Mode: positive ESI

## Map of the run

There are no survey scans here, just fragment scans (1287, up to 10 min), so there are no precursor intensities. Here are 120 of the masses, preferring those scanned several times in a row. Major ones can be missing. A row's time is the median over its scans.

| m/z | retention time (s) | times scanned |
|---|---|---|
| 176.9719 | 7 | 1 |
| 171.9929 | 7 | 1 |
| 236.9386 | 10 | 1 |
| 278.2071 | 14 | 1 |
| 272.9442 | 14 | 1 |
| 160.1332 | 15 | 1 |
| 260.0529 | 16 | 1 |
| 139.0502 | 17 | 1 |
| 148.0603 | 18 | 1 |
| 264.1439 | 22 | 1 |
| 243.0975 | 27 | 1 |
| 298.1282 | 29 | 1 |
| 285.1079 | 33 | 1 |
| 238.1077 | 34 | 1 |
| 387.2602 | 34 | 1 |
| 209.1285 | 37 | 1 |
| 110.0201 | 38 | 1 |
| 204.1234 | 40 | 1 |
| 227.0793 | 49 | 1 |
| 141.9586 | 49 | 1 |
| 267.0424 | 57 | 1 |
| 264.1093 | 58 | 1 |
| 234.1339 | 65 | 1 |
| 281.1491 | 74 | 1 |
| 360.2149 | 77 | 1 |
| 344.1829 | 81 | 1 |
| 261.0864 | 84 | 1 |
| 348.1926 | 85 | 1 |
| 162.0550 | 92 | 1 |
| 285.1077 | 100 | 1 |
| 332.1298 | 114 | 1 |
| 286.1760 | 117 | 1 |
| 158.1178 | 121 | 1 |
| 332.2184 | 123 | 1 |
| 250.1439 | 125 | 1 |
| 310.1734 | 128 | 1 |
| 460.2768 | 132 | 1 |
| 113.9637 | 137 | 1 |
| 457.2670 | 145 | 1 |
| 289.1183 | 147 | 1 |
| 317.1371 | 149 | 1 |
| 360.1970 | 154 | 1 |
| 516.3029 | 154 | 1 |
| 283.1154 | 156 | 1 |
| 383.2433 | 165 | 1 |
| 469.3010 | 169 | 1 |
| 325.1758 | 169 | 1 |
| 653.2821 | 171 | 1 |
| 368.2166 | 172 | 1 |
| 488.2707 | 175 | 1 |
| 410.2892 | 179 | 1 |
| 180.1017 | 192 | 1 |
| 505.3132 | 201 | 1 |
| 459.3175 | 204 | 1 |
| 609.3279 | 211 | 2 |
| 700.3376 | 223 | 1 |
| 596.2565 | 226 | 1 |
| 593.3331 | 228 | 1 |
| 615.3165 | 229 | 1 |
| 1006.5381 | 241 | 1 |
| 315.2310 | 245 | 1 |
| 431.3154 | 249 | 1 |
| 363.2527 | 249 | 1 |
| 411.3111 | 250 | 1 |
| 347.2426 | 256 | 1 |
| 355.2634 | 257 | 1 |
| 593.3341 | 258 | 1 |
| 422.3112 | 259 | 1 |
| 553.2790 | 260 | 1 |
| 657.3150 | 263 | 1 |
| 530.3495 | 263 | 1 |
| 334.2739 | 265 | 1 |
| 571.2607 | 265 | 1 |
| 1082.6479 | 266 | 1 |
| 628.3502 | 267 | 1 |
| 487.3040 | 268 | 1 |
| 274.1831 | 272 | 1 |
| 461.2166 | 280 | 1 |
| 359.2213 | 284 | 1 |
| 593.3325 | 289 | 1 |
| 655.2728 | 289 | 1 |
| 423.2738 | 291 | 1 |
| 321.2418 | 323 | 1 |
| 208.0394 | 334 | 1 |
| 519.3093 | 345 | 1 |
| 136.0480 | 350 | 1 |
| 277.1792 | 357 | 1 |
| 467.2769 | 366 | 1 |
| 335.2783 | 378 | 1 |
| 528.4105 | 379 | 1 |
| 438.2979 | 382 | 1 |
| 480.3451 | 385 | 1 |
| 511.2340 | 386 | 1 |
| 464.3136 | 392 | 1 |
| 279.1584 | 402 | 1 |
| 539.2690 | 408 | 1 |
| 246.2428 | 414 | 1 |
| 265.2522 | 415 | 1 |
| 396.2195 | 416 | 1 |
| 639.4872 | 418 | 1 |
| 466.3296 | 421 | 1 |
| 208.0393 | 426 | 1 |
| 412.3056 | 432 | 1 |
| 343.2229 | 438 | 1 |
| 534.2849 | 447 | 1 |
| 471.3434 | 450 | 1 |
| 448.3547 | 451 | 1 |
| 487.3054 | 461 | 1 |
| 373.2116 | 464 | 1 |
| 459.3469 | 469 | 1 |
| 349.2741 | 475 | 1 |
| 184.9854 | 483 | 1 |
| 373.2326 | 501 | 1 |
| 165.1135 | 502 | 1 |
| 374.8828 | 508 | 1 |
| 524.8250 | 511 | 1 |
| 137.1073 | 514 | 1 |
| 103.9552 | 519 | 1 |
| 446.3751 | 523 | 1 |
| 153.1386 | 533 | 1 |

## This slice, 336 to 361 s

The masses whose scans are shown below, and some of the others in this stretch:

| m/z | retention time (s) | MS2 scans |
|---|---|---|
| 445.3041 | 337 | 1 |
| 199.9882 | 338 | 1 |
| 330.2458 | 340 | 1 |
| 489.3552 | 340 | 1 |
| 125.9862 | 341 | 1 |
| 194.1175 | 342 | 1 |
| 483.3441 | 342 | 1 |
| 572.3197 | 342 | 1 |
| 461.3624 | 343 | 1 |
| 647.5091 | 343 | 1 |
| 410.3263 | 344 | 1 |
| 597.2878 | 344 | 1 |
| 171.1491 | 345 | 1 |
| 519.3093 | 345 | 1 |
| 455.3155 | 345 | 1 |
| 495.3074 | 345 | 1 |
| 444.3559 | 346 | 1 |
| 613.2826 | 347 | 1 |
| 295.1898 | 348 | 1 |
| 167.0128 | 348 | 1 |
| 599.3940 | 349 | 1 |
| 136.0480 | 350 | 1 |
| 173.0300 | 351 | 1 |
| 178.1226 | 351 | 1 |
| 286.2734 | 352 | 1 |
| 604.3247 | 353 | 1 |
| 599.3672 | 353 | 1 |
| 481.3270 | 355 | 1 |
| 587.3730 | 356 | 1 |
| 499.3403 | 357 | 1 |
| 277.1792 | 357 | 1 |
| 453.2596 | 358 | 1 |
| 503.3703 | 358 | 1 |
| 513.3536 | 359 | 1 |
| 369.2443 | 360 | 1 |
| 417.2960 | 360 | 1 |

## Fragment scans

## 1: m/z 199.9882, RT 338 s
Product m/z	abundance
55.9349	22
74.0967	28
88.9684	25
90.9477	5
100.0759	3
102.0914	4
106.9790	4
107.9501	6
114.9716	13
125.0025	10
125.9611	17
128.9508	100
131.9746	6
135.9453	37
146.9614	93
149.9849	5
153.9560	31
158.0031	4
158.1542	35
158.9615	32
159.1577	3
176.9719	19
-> Likely inorganic or metal-containing ion. Confidence 0.80.

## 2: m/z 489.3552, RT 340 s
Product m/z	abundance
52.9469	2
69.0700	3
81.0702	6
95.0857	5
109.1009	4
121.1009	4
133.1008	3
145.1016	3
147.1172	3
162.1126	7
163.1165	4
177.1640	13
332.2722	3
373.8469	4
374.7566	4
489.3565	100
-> Tentative composition C30H49O5+. This spectrum alone may not be enough to confirm it. Confidence 0.54.
Assigned peaks:
489.3565: precursor
332.2722: C22H36O2+•
177.1640: C13H21+
147.1172: C11H15+
145.1016: C11H13+
133.1008: C10H13+
121.1009: C9H13+
109.1009: C8H13+
95.0857: C7H11+
81.0702: C6H9+
69.0700: C5H9+

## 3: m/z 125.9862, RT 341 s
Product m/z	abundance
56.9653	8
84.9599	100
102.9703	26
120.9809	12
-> Probably not a sample metabolite as such: calcium adduct ion, CaC3H4NO2+. Confidence 0.65.

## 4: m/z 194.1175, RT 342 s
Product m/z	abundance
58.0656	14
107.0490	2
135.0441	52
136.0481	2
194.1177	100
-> [M]+ of C11H16NO2; best candidate, uncertain: (4-carboxyphenyl)methyl-trimethylazanium, C[N+](C)(C)Cc1ccc(C(=O)O)cc1. Confidence 0.58.
Assigned peaks:
194.1177: precursor
135.0441: C8H7O2+ (loss of C3H9N)
107.0490: C7H7O+ (loss of C4H9NO)
58.0656: C3H8N+ (loss of C8H8O2)
Candidates for C11H16NO2 [M]+, with the chance of each:
(4-carboxyphenyl)methyl-trimethylazanium, C[N+](C)(C)Cc1ccc(C(=O)O)cc1 (0.58)
(3-carboxyphenyl)methyl-trimethylazanium, C[N+](C)(C)Cc1cccc(C(=O)O)c1 (0.06)
not listed (0.36)

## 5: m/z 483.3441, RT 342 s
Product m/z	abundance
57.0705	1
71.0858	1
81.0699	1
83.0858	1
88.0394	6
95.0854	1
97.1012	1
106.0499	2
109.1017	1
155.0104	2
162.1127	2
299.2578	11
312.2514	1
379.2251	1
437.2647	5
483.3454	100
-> The ion is C29H48NaO4+. This ion alone may not settle the call.

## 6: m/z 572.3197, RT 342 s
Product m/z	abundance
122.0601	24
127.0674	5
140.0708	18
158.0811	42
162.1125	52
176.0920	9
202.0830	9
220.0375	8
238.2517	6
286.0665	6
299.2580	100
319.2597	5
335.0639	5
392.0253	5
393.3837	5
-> Small ions: 162.1125 C7H16NO3+, 158.0811 C7H12NO3+, 140.0708 C7H10NO2+, 122.0601 C7H8NO+.

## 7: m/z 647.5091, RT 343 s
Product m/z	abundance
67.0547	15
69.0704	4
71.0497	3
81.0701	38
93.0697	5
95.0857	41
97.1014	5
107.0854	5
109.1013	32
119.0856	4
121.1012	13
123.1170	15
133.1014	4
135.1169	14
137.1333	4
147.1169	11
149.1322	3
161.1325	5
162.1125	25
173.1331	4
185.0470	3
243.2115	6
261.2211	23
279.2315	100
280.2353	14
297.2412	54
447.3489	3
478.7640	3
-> Tentative composition C36H71O9+. This ion alone may not settle the call. Confidence 0.83.
Assigned peaks:
279.2315: C18H31O2+
261.2211: C18H29O+
243.2115: C18H27+
161.1325: C12H17+
147.1169: C11H15+
135.1169: C10H15+
133.1014: C10H13+
123.1170: C9H15+
121.1012: C9H13+
109.1013: C8H13+
107.0854: C8H11+
97.1014: C7H13+
95.0857: C7H11+
93.0697: C7H9+
81.0701: C6H9+
69.0704: C5H9+
67.0547: C5H7+

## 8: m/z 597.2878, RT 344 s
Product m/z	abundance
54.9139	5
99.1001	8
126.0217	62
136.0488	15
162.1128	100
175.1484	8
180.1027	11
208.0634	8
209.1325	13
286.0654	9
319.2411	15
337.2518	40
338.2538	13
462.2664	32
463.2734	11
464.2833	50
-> Tentative composition C26H49N2O9S2+. A better scan would help confirm this. Confidence 0.74.
Assigned peaks:
463.2734: C23H43O7S+ (loss of C3H6N2O2S)
208.0634: C7H14NO4S+
180.1027: C10H14NO2+
175.1484: C13H19+
162.1128: C7H16NO3+
126.0217: C2H8NO3S+
Candidates for C26H45NO9S2 [M+NH4]+, with the chance of each:
Taurochenodeoxycholic acid 3-sulfate, CC(CCC(=O)NCCS(=O)(=O)O)C1CCC2C3C(O)CC4CC(OS(=O)(=O)O)CCC4(C)C3CCC12C (0.19)
Taurochenodeoxycholic acid 7-sulfate, CC(CCC(=O)NCCS(=O)(=O)O)C1CCC2C3C(OS(=O)(=O)O)CC4CC(O)CCC4(C)C3CCC12C (0.10)
taurodeoxycholic acid 3-sulfate, CC(CCC(=O)NCCS(=O)(=O)O)C1CCC2C3CCC4CC(OS(=O)(=O)O)CCC4(C)C3CC(O)C12C (0.05)
not listed (0.66)

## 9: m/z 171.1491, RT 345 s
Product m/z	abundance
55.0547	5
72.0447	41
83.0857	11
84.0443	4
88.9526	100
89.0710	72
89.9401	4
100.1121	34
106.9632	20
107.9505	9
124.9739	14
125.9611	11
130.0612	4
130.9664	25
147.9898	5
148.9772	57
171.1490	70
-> Likely formula C9H18N2O ([M+H]+, ion C9H19N2O+).

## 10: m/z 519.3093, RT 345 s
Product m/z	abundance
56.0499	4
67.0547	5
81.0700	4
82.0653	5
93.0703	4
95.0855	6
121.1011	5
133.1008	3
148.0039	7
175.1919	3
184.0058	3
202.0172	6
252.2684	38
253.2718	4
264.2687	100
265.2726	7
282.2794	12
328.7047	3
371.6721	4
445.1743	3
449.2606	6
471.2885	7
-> Tentative composition C25H47N2O7S+. Confidence 0.57.
Assigned peaks:
471.2885: C24H43N2O5S+ (loss of CH4O2)
282.2794: C18H36NO+
264.2687: C18H34N+
252.2684: C17H34N+
202.0172: C7H8NO4S+
121.1011: C9H13+
95.0855: C7H11+
93.0703: C7H9+
82.0653: C5H8N+
81.0700: C6H9+
67.0547: C5H7+

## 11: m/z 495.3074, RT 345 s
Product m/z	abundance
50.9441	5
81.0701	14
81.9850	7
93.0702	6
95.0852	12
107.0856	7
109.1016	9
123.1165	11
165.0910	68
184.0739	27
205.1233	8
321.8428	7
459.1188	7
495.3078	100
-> Small ions: 123.1165 C9H15+, 109.1016 C8H13+, 107.0856 C8H11+, 95.0852 C7H11+, 93.0702 C7H9+, 81.0701 C6H9+. Ranked ion formulas (unconfirmed): C24H48O8P+ 0.45; C26H43N2O7+ 0.14.

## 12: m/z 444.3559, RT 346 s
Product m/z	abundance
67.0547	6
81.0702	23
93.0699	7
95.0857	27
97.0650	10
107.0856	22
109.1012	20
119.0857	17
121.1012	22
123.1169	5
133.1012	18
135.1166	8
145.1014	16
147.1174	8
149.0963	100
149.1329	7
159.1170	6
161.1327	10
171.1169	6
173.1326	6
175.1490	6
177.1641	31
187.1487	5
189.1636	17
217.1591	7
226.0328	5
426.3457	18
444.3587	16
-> Tentative composition C29H47O3+. The selected precursor is its M+1 isotope peak. Confidence 0.79.

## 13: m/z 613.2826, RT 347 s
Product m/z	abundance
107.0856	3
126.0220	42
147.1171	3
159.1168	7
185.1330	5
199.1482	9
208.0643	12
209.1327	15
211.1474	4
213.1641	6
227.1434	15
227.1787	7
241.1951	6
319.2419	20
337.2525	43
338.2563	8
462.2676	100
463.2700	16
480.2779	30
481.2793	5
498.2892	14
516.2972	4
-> The ion is C26H49N2O10S2+.

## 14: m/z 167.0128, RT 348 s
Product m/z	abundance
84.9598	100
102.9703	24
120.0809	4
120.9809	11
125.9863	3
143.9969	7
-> Likely inorganic or metal-containing ion. Confidence 0.80.

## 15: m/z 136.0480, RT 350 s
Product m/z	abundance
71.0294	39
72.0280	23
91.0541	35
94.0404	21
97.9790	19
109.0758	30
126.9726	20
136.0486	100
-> The ion is C4H7N3NaO+. This ion alone may not settle the call.

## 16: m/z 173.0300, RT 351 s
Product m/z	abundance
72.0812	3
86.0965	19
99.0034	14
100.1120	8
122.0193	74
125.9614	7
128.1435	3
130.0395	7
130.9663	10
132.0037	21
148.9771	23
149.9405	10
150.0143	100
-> Unknown.

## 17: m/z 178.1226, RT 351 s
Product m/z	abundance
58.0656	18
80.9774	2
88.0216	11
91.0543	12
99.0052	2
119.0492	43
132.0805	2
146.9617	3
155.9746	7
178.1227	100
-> The ion is C11H16NO+. Confidence 1.00.
Assigned peaks:
178.1227: precursor
132.0805: C9H10N+ (loss of C2H6O)
119.0492: C8H7O+ (loss of C3H9N)
91.0543: C7H7+ (loss of C4H9NO)
58.0656: C3H8N+ (loss of C8H8O)
Candidates for C11H16NO [M]+, with the chance of each:
(3-formylphenyl)methyl-trimethylazanium, C[N+](C)(C)Cc1cccc(C=O)c1 (0.34)
(2-formylphenyl)methyl-trimethylazanium, C[N+](C)(C)Cc1ccccc1C=O (0.27)
trimethyl(phenacyl)azanium, C[N+](C)(C)CC(=O)c1ccccc1 (0.16)
(4-formylphenyl)methyl-trimethylazanium, C[N+](C)(C)Cc1ccc(C=O)cc1 (0.04)
not listed (0.19)

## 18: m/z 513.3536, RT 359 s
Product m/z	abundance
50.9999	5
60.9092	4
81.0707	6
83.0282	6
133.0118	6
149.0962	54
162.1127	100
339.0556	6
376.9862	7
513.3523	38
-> Small ions: 162.1127 C7H16NO3+, 149.0962 C10H13O+. Ranked ion formulas (unconfirmed): C27H49N2O7+ 0.19.

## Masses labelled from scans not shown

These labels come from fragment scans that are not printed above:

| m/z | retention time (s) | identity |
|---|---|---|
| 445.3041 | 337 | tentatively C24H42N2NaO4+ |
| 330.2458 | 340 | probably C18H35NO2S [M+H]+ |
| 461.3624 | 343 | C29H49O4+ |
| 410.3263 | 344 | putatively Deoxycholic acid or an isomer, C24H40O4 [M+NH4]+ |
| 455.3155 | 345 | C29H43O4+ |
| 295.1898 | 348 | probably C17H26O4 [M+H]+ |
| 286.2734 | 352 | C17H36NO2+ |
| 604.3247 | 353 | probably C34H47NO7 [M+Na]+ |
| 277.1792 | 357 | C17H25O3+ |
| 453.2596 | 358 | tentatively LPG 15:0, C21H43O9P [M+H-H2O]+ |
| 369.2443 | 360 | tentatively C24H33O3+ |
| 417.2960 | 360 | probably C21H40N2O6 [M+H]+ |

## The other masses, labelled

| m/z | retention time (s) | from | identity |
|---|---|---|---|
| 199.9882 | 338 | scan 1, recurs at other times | probably an inorganic or metal-containing ion (perhaps background, or a peak's tail) |
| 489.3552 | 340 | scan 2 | tentatively C30H49O5+ |
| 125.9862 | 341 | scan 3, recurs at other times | probably a calcium adduct ion (perhaps background, or a peak's tail) |
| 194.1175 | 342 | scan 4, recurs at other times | tentatively (4-carboxyphenyl)methyl-trimethylazanium, C11H16NO2 [M]+, usually a lab contaminant (perhaps background, or a peak's tail) |
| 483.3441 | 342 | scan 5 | probably C29H48NaO4+ |
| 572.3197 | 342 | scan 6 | no label |
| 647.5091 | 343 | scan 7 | tentatively C36H71O9+ |
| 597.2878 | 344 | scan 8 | tentatively C26H49N2O9S2+ |
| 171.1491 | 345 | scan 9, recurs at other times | probably C9H18N2O [M+H]+ (perhaps background, or a peak's tail) |
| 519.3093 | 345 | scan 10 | tentatively C25H47N2O7S+ |
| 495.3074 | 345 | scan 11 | no label |
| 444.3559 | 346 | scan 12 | perhaps an isotope peak of C29H47O3+ |
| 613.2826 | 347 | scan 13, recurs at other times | probably C26H49N2O10S2+ (perhaps background, or a peak's tail) |
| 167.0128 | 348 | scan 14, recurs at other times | probably an inorganic or metal-containing ion (perhaps background, or a peak's tail) |
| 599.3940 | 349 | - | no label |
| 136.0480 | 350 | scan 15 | probably C4H7N3NaO+ |
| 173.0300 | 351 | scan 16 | no label |
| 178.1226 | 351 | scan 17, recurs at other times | C11H16NO+ (perhaps background, or a peak's tail) |
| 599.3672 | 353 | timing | probably [M+NH4]+ of the molecule that gives 604.3247 (C34H47NO7) |
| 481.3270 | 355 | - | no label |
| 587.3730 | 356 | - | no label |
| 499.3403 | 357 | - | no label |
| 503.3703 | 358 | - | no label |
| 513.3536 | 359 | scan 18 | no label |

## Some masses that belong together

- At 353 s, 2 masses probably come from one molecule, C34H47NO7: 604.3247 [M+Na]+ and 599.3672 [M+NH4]+.